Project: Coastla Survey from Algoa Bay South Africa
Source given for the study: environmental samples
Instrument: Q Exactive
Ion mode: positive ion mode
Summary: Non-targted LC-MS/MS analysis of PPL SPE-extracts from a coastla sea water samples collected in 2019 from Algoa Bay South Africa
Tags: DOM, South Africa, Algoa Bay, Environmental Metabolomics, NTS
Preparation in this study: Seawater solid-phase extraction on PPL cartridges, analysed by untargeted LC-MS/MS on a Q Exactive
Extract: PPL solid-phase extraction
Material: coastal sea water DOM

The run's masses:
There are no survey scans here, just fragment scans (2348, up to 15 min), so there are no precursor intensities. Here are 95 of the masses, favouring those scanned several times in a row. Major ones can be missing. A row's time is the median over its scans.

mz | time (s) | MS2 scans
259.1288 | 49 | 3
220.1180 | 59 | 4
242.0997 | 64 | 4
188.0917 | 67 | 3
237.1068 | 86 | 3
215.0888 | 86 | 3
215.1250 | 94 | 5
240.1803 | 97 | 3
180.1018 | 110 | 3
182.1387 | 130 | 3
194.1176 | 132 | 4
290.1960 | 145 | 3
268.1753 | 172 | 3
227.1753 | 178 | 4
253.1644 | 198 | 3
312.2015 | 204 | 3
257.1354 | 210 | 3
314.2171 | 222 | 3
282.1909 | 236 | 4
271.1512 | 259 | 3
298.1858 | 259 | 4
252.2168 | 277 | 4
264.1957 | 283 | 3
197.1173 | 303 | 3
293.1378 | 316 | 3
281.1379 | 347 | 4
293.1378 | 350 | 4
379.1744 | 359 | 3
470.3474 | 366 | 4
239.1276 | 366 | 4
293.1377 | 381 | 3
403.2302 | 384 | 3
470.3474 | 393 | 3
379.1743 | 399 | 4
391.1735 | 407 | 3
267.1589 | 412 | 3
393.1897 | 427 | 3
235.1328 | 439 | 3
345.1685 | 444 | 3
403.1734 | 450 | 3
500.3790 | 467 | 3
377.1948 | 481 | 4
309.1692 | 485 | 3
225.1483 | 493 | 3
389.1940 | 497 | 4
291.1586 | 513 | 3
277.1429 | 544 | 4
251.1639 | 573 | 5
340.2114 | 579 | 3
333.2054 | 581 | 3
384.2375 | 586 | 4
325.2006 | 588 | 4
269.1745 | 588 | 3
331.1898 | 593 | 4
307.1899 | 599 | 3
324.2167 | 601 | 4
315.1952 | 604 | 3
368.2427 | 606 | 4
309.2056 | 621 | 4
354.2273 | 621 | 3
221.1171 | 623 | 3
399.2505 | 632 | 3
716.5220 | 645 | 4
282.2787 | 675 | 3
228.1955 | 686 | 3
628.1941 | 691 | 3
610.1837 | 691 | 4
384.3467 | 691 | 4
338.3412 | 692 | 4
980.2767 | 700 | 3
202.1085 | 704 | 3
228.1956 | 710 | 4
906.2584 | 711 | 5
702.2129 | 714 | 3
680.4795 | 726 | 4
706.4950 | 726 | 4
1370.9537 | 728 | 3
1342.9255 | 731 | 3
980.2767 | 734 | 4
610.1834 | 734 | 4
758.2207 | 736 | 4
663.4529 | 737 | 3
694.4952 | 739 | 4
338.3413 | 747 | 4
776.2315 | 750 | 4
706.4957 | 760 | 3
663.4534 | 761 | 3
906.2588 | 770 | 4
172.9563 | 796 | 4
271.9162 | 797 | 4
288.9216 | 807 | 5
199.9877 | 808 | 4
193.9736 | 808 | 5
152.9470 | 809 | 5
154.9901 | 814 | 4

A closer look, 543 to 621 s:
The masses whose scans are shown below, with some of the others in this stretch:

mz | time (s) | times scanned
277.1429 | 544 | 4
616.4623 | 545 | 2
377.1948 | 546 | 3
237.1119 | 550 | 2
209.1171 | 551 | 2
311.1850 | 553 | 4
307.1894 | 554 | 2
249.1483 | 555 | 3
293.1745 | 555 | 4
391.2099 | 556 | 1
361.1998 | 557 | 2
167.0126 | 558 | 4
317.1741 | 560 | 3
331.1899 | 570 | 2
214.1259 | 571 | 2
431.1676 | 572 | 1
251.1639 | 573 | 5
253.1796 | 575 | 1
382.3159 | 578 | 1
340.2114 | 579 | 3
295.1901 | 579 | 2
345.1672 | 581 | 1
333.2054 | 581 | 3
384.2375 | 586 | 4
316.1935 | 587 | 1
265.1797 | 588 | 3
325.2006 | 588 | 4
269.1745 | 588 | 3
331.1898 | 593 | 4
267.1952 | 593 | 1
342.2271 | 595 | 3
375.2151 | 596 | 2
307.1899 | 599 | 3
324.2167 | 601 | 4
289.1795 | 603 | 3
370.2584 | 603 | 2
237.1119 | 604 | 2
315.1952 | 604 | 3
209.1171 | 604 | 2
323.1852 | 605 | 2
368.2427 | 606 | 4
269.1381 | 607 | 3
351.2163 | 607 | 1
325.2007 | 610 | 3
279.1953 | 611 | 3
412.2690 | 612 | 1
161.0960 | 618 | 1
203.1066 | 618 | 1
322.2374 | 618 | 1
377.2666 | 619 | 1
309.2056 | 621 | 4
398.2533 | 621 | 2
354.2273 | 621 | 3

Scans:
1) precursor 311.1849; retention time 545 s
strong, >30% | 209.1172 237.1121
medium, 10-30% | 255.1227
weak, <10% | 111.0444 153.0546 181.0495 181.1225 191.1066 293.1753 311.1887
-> Tentative composition C17H27O5+.
Annotated peaks:
- m/z 311.1887 C17H27O5+ precursor
- m/z 293.1753 C17H25O4+ (loss of H2O)
- m/z 255.1227 C13H19O5+ (loss of C4H8)
- m/z 237.1121 C13H17O4+ (loss of C4H10O)
- m/z 209.1172 C12H17O3+ (loss of C5H10O2)
- m/z 191.1066 C12H15O2+ (loss of C5H12O3)
- m/z 181.0495 C9H9O4+ (loss of C8H18O)
- m/z 153.0546 C8H9O3+ (loss of C9H18O2)
- m/z 111.0444 C6H7O2+

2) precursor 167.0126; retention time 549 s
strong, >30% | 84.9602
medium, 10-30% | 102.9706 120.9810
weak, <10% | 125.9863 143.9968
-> Reads as inorganic or metal-containing ion.

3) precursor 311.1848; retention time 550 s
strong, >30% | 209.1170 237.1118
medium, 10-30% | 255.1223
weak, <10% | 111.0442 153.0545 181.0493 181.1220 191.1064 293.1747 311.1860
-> Likely formula C17H26O5 ([M+H]+, ion C17H27O5+).
Annotated peaks:
- m/z 311.1860 C17H27O5+ precursor
- m/z 293.1747 C17H25O4+ (loss of H2O)
- m/z 255.1223 C13H19O5+ (loss of C4H8)
- m/z 237.1118 C13H17O4+ (loss of C4H10O)
- m/z 209.1170 C12H17O3+ (loss of C5H10O2)
- m/z 191.1064 C12H15O2+ (loss of C5H12O3)
- m/z 181.0493 C9H9O4+ (loss of C8H18O)
- m/z 153.0545 C8H9O3+ (loss of C9H18O2)
- m/z 111.0442 C6H7O2+

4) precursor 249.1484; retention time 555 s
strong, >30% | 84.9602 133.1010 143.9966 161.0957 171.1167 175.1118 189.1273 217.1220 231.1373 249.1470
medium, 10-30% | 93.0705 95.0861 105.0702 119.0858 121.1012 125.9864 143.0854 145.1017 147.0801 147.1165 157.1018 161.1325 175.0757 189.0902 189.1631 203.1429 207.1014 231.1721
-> Mass differences fit CH4O to 217.1220, C3H6 to 207.1014, CH2O2 to 203.1429, C2H4O2 to 189.1273. By mass alone: 171.1167 C13H15+, 161.1325 C12H17+, 157.1018 C12H13+, 145.1017 C11H13+, 143.0854 C11H11+, 121.1012 C9H13+, 119.0858 C9H11+, 105.0702 C8H9+, 95.0861 C7H11+, 93.0705 C7H9+.

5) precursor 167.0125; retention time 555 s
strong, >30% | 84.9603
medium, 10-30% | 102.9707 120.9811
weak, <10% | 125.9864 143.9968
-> Likely calcium adduct ion: CaC5H7N2O2+.

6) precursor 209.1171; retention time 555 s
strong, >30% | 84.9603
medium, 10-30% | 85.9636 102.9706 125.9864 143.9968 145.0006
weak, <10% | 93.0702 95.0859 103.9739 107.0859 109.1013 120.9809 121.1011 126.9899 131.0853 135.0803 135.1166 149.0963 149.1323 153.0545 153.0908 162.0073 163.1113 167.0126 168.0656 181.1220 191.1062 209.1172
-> The ion is C12H17O3+. This scan alone may not settle the call. Much of the strong signal is not assigned to this ion.

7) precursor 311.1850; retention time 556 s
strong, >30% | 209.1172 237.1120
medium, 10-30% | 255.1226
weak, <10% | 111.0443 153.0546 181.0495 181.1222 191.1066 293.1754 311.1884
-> Likely formula C17H26O5 ([M+H]+, ion C17H27O5+).
Annotated peaks:
- m/z 311.1884 C17H27O5+ precursor
- m/z 293.1754 C17H25O4+ (loss of H2O)
- m/z 255.1226 C13H19O5+ (loss of C4H8)
- m/z 237.1120 C13H17O4+ (loss of C4H10O)
- m/z 209.1172 C12H17O3+ (loss of C5H10O2)
- m/z 191.1066 C12H15O2+ (loss of C5H12O3)
- m/z 181.0495 C9H9O4+ (loss of C8H18O)
- m/z 153.0546 C8H9O3+ (loss of C9H18O2)
- m/z 111.0443 C6H7O2+

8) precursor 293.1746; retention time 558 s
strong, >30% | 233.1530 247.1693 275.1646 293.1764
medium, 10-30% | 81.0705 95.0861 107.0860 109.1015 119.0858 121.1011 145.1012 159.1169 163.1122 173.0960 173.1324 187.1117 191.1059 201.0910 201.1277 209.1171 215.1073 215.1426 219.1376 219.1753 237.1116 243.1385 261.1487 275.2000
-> Likely formula C17H24O4 ([M+H]+, ion C17H25O4+).
Annotated peaks:
- m/z 293.1764 C17H25O4+ precursor
- m/z 275.1646 C17H23O3+ (loss of H2O)
- m/z 261.1487 C16H21O3+ (loss of CH4O)
- m/z 247.1693 C16H23O2+ (loss of CH2O2)
- m/z 243.1385 C16H19O2+
- m/z 219.1753 C15H23O+ (loss of C2H2O3)
- m/z 219.1376 C14H19O2+ (loss of C3H6O2)
- m/z 215.1073 C14H15O2+
- m/z 209.1171 C12H17O3+ (loss of C5H8O)
- m/z 201.1277 C14H17O+ (loss of C3H8O3)
- m/z 187.1117 C13H15O+ (loss of C4H10O3)
- m/z 173.1324 C13H17+ (loss of C4H8O4)
- m/z 173.0960 C12H13O+ (loss of C5H12O3)
- m/z 163.1122 C11H15O+ (loss of C6H10O3)
- m/z 159.1169 C12H15+ (loss of C5H10O4)
- m/z 145.1012 C11H13+ (loss of C6H12O4)
- m/z 121.1011 C9H13+ (loss of C8H12O4)
- m/z 119.0858 C9H11+ (loss of C8H14O4)
- m/z 109.1015 C8H13+ (loss of C9H12O4)
- m/z 107.0860 C8H11+ (loss of C9H14O4)
- m/z 95.0861 C7H11+ (loss of C10H14O4)
- m/z 81.0705 C6H9+

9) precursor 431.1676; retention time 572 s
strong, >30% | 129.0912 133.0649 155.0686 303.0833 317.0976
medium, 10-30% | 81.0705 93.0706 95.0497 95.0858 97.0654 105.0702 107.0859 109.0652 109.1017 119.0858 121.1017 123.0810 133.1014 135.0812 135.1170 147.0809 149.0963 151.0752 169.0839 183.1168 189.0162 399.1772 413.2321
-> By mass alone: 149.0963 C10H13O+, 135.1170 C10H15+, 135.0812 C9H11O+, 129.0912 C7H13O2+, 123.0810 C8H11O+, 121.1017 C9H13+, 119.0858 C9H11+, 109.1017 C8H13+, 109.0652 C7H9O+, 107.0859 C8H11+, 105.0702 C8H9+, 97.0654 C6H9O+, 95.0858 C7H11+, 95.0497 C6H7O+, 93.0706 C7H9+, 81.0705 C6H9+.

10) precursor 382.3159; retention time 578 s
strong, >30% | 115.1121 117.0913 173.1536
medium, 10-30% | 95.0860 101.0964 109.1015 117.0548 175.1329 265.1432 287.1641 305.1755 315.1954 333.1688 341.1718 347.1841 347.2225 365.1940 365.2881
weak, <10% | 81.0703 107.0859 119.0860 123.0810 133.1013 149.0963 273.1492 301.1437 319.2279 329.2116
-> Likely formula C19H40O6 ([M+NH4]+, ion C19H44NO6+). Class: Organooxygen compounds.
Annotated peaks:
- m/z 175.1329 C9H19O3+
- m/z 173.1536 C10H21O2+
- m/z 149.0963 C10H13O+
- m/z 123.0810 C8H11O+
- m/z 119.0860 C9H11+
- m/z 117.0913 C6H13O2+
- m/z 117.0548 C5H9O3+
- m/z 115.1121 C7H15O+
- m/z 109.1015 C8H13+
- m/z 107.0859 C8H11+
- m/z 101.0964 C6H13O+
- m/z 95.0860 C7H11+
- m/z 81.0703 C6H9+

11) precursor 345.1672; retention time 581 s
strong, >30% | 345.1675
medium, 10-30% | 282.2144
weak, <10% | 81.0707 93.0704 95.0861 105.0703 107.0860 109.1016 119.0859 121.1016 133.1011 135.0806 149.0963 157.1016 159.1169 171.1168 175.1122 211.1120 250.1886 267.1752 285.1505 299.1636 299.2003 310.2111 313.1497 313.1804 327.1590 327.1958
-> Tentative composition C18H26NaO5+.
Annotated peaks:
- m/z 345.1675 C18H26NaO5+ precursor
- m/z 327.1590 C18H24NaO4+ (loss of H2O)
- m/z 299.1636 C17H24NaO3+ (loss of CH2O2)
- m/z 285.1505 C18H21O3+
- m/z 211.1120 C15H15O+
- m/z 175.1122 C12H15O+ (loss of C6H11NaO4)
- m/z 171.1168 C13H15+ (loss of C5H11NaO5)
- m/z 159.1169 C12H15+ (loss of C6H11NaO5)
- m/z 157.1016 C12H13+ (loss of C6H13NaO5)
- m/z 149.0963 C10H13O+ (loss of C8H13NaO4)
- m/z 135.0806 C9H11O+
- m/z 121.1016 C9H13+
- m/z 119.0859 C9H11+
- m/z 109.1016 C8H13+
- m/z 107.0860 C8H11+
- m/z 105.0703 C8H9+
- m/z 95.0861 C7H11+
- m/z 93.0704 C7H9+
- m/z 81.0707 C6H9+

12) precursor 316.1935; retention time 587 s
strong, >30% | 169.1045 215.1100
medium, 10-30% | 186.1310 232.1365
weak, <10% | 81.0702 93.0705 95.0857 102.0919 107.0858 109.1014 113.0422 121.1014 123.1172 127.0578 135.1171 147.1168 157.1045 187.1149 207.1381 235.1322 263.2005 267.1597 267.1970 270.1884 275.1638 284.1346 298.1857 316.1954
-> Likely formula C16H29NO3S ([M+H]+, ion C16H30NO3S+).
Annotated peaks:
- m/z 316.1954 C16H30NO3S+ precursor
- m/z 270.1884 C15H28NOS+ (loss of CH2O2)
- m/z 232.1365 C11H22NO2S+ (loss of C5H8O)
- m/z 215.1100 C11H19O2S+ (loss of C5H11NO)
- m/z 187.1149 C10H19OS+ (loss of C6H11NO2)
- m/z 186.1310 C10H20NS+ (loss of C6H10O3)
- m/z 169.1045 C10H17S+ (loss of C6H13NO3)
- m/z 157.1045 C9H17S+ (loss of C7H13NO3)
- m/z 135.1171 C10H15+ (loss of C6H15NO3S)
- m/z 127.0578 C7H11S+ (loss of C9H19NO3)
- m/z 113.0422 C6H9S+
- m/z 102.0919 C5H12NO+
- m/z 95.0857 C7H11+
- m/z 93.0705 C7H9+

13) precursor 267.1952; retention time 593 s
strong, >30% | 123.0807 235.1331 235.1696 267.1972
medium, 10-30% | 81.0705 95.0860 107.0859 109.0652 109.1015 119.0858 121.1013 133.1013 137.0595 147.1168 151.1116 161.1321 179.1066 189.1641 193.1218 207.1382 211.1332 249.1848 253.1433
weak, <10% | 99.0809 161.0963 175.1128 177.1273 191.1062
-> The ion is C16H27O3+.
Annotated peaks:
- m/z 267.1972 C16H27O3+ precursor
- m/z 249.1848 C16H25O2+ (loss of H2O)
- m/z 235.1696 C15H23O2+ (loss of CH4O)
- m/z 211.1332 C12H19O3+ (loss of C4H8)
- m/z 207.1382 C13H19O2+ (loss of C3H8O)
- m/z 189.1641 C14H21+ (loss of C2H6O3)
- m/z 179.1066 C11H15O2+ (loss of C5H12O)
- m/z 177.1273 C12H17O+ (loss of C4H10O2)
- m/z 161.1321 C12H17+ (loss of C4H10O3)
- m/z 151.1116 C10H15O+ (loss of C6H12O2)
- m/z 147.1168 C11H15+ (loss of C5H12O3)
- m/z 137.0595 C8H9O2+ (loss of C8H18O)
- m/z 123.0807 C8H11O+ (loss of C8H16O2)
- m/z 121.1013 C9H13+ (loss of C7H14O3)
- m/z 119.0858 C9H11+ (loss of C7H16O3)
- m/z 109.1015 C8H13+ (loss of C8H14O3)
- m/z 109.0652 C7H9O+ (loss of C9H18O2)
- m/z 107.0859 C8H11+ (loss of C8H16O3)
- m/z 99.0809 C6H11O+ (loss of C10H16O2)
- m/z 95.0860 C7H11+ (loss of C9H16O3)
- m/z 81.0705 C6H9+ (loss of C10H18O3)

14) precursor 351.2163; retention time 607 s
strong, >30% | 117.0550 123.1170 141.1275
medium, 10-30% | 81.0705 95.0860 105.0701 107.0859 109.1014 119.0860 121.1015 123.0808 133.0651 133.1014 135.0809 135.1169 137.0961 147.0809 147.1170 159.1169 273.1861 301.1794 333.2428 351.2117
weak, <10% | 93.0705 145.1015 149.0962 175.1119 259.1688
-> Likely formula C20H30O5 ([M+H]+, ion C20H31O5+).
Annotated peaks:
- m/z 301.1794 C19H25O3+
- m/z 273.1861 C18H25O2+ (loss of C2H6O3)
- m/z 259.1688 C17H23O2+ (loss of C3H8O3)
- m/z 175.1119 C12H15O+ (loss of C8H16O4)
- m/z 159.1169 C12H15+ (loss of C8H16O5)
- m/z 149.0962 C10H13O+
- m/z 147.1170 C11H15+
- m/z 147.0809 C10H11O+
- m/z 145.1015 C11H13+
- m/z 141.1275 C9H17O+
- m/z 137.0961 C9H13O+
- m/z 135.1169 C10H15+
- m/z 135.0809 C9H11O+
- m/z 133.0651 C9H9O+
- m/z 123.1170 C9H15+
- m/z 123.0808 C8H11O+
- m/z 121.1015 C9H13+
- m/z 119.0860 C9H11+
- m/z 117.0550 C5H9O3+
- m/z 109.1014 C8H13+
- m/z 107.0859 C8H11+
- m/z 105.0701 C8H9+
- m/z 95.0860 C7H11+
- m/z 93.0705 C7H9+
- m/z 81.0705 C6H9+

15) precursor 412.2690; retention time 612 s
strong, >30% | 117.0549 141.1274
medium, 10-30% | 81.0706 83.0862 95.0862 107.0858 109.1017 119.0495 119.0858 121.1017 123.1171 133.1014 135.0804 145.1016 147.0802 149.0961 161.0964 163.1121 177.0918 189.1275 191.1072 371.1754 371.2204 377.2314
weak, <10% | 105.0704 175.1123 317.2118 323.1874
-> Likely formula C22H34O6 ([M+NH4]+, ion C22H38NO6+).
Annotated peaks:
- m/z 323.1874 C18H27O5+ (loss of C4H11NO)
- m/z 317.2118 C20H29O3+
- m/z 191.1072 C12H15O2+
- m/z 189.1275 C13H17O+
- m/z 177.0918 C11H13O2+
- m/z 175.1123 C12H15O+
- m/z 163.1121 C11H15O+
- m/z 161.0964 C11H13O+
- m/z 149.0961 C10H13O+
- m/z 147.0802 C10H11O+
- m/z 145.1016 C11H13+
- m/z 141.1274 C9H17O+
- m/z 135.0804 C9H11O+
- m/z 123.1171 C9H15+
- m/z 121.1017 C9H13+
- m/z 119.0858 C9H11+
- m/z 119.0495 C8H7O+
- m/z 117.0549 C5H9O3+
- m/z 109.1017 C8H13+
- m/z 107.0858 C8H11+
- m/z 105.0704 C8H9+
- m/z 95.0862 C7H11+
- m/z 83.0862 C6H11+
- m/z 81.0706 C6H9+

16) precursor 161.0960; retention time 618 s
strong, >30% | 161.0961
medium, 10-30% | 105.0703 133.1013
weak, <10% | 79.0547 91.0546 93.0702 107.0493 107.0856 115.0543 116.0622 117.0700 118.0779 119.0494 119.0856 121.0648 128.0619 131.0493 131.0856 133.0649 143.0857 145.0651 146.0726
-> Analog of 4-Phenyl-3-buten-2-one (CC(=O)C=Cc1ccccc1); mass difference +14.0157, +CH2. So [M+H]+ of C11H12O. Likely change: one more CH2 (methylated form or homolog). The scaffold is a hypothesis.
Annotated peaks:
- m/z 161.0961 C11H13O+ precursor
- m/z 146.0726 C10H10O+•
- m/z 145.0651 C10H9O+ (loss of CH4)
- m/z 143.0857 C11H11+ (loss of H2O)
- m/z 131.0856 C10H11+ (loss of CH2O)
- m/z 131.0493 C9H7O+ (loss of C2H6)
- m/z 121.0648 C8H9O+ (loss of C3H4)
- m/z 119.0856 C9H11+ (loss of C2H2O)
- m/z 117.0700 C9H9+ (loss of C2H4O)
- m/z 115.0543 C9H7+ (loss of C2H6O)
- m/z 107.0856 C8H11+ (loss of C3H2O)
- m/z 107.0493 C7H7O+ (loss of C4H6)
- m/z 105.0703 C8H9+ (loss of C3H4O)
- m/z 93.0702 C7H9+ (loss of C4H4O)
- m/z 91.0546 C7H7+ (loss of C4H6O)
- m/z 79.0547 C6H7+ (loss of C5H6O)

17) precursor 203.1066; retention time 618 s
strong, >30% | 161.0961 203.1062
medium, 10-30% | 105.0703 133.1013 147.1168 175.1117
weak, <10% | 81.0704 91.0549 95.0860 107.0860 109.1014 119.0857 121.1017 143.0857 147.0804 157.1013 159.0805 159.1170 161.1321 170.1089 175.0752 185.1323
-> The ion is C13H15O2+.
Annotated peaks:
- m/z 203.1062 C13H15O2+ precursor
- m/z 175.1117 C12H15O+ (loss of CO)
- m/z 161.0961 C11H13O+ (loss of C2H2O)
- m/z 157.1013 C12H13+ (loss of CH2O2)
- m/z 147.1168 C11H15+ (loss of C2O2)
- m/z 147.0804 C10H11O+ (loss of C3H4O)
- m/z 119.0857 C9H11+ (loss of C4H4O2)
- m/z 105.0703 C8H9+ (loss of C5H6O2)
- m/z 95.0860 C7H11+ (loss of C6H4O2)

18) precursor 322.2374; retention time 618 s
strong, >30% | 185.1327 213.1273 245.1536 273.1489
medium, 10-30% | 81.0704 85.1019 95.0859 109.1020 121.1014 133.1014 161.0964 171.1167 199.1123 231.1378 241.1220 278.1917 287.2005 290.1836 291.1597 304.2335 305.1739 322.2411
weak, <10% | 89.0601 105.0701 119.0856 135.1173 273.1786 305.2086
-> Tentative composition C19H32NO3+. Another ion of the same compound would help confirm this.

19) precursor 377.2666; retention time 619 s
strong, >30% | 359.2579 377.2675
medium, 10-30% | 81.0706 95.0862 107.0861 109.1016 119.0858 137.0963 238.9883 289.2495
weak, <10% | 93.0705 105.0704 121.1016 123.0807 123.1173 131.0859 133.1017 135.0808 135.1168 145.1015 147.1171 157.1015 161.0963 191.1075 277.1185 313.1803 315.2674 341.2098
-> Likely formula C21H38O4 ([M+Na]+, ion C21H38NaO4+).
Annotated peaks:
- m/z 377.2675 C21H38NaO4+ precursor
- m/z 359.2579 C21H36NaO3+ (loss of H2O)
- m/z 315.2674 C20H36NaO+ (loss of CH2O3)
- m/z 191.1075 C12H15O2+
- m/z 161.0963 C11H13O+
- m/z 157.1015 C12H13+
- m/z 147.1171 C11H15+
- m/z 145.1015 C11H13+
- m/z 137.0963 C9H13O+
- m/z 135.1168 C10H15+
- m/z 135.0808 C9H11O+
- m/z 131.0859 C10H11+
- m/z 123.1173 C9H15+
- m/z 123.0807 C8H11O+
- m/z 121.1016 C9H13+
- m/z 119.0858 C9H11+
- m/z 109.1016 C8H13+
- m/z 107.0861 C8H11+
- m/z 105.0704 C8H9+
- m/z 95.0862 C7H11+
- m/z 93.0705 C7H9+
- m/z 81.0706 C6H9+

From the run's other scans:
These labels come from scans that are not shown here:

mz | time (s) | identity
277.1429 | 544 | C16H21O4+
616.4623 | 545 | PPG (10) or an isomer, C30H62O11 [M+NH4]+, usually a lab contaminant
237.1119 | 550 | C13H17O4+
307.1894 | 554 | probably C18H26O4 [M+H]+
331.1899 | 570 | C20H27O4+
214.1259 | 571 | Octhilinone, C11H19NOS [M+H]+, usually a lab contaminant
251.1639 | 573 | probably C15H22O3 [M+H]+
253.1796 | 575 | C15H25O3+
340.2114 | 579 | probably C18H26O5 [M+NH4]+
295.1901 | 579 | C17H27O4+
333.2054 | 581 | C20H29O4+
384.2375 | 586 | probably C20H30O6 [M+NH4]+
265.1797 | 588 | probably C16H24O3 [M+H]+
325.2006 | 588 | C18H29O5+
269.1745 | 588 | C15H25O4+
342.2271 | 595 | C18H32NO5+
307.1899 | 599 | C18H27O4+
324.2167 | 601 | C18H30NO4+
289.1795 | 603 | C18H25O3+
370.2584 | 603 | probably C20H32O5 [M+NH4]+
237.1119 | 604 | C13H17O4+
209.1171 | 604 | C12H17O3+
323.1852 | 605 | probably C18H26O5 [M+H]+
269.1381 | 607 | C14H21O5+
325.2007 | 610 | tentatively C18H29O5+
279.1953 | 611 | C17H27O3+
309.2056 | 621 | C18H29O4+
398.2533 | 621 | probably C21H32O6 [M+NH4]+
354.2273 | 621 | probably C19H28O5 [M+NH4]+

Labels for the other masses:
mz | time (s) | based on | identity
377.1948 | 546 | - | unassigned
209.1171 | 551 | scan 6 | probably C12H17O3+ (the spectrum may be mixed)
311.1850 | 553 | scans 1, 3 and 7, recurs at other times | probably C17H26O5 [M+H]+ (perhaps background, or a peak's tail)
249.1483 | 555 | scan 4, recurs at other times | unassigned (perhaps background, or a peak's tail)
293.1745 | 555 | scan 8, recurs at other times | probably C17H24O4 [M+H]+ (perhaps background, or a peak's tail)
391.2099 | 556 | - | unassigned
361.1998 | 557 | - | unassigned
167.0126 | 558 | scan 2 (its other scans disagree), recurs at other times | probably an inorganic or metal-containing ion (perhaps background, or a peak's tail)
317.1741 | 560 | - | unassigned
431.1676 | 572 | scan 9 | unassigned
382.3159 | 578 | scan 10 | probably C19H40O6 [M+NH4]+
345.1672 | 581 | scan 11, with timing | probably [M+Na]+ of the molecule that gives 340.2114 (C18H26O5)
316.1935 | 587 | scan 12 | probably C16H29NO3S [M+H]+
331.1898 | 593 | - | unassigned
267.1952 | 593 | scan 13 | C16H27O3+
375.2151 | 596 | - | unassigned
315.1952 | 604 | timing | probably [M+H-2H2O]+ of the molecule that gives 351.2163 (C20H30O5)
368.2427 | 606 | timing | probably [M+NH4]+ of the molecule that gives 351.2163 (C20H30O5)
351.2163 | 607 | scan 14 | probably C20H30O5 [M+H]+
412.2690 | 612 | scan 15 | probably C22H34O6 [M+NH4]+
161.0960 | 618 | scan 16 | probably C11H12O [M+H]+
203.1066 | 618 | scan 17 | C13H15O2+
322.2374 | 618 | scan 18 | tentatively C19H32NO3+
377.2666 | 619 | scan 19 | probably C21H38O4 [M+Na]+

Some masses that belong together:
- At 579 s, 2 masses probably come from one molecule, C18H26O5: 340.2114 [M+NH4]+ and 345.1672 [M+Na]+.
- At 607 s, 3 masses probably come from one molecule, C20H30O5: 351.2163 [M+H]+, 368.2427 [M+NH4]+ and 315.1952 [M+H-2H2O]+.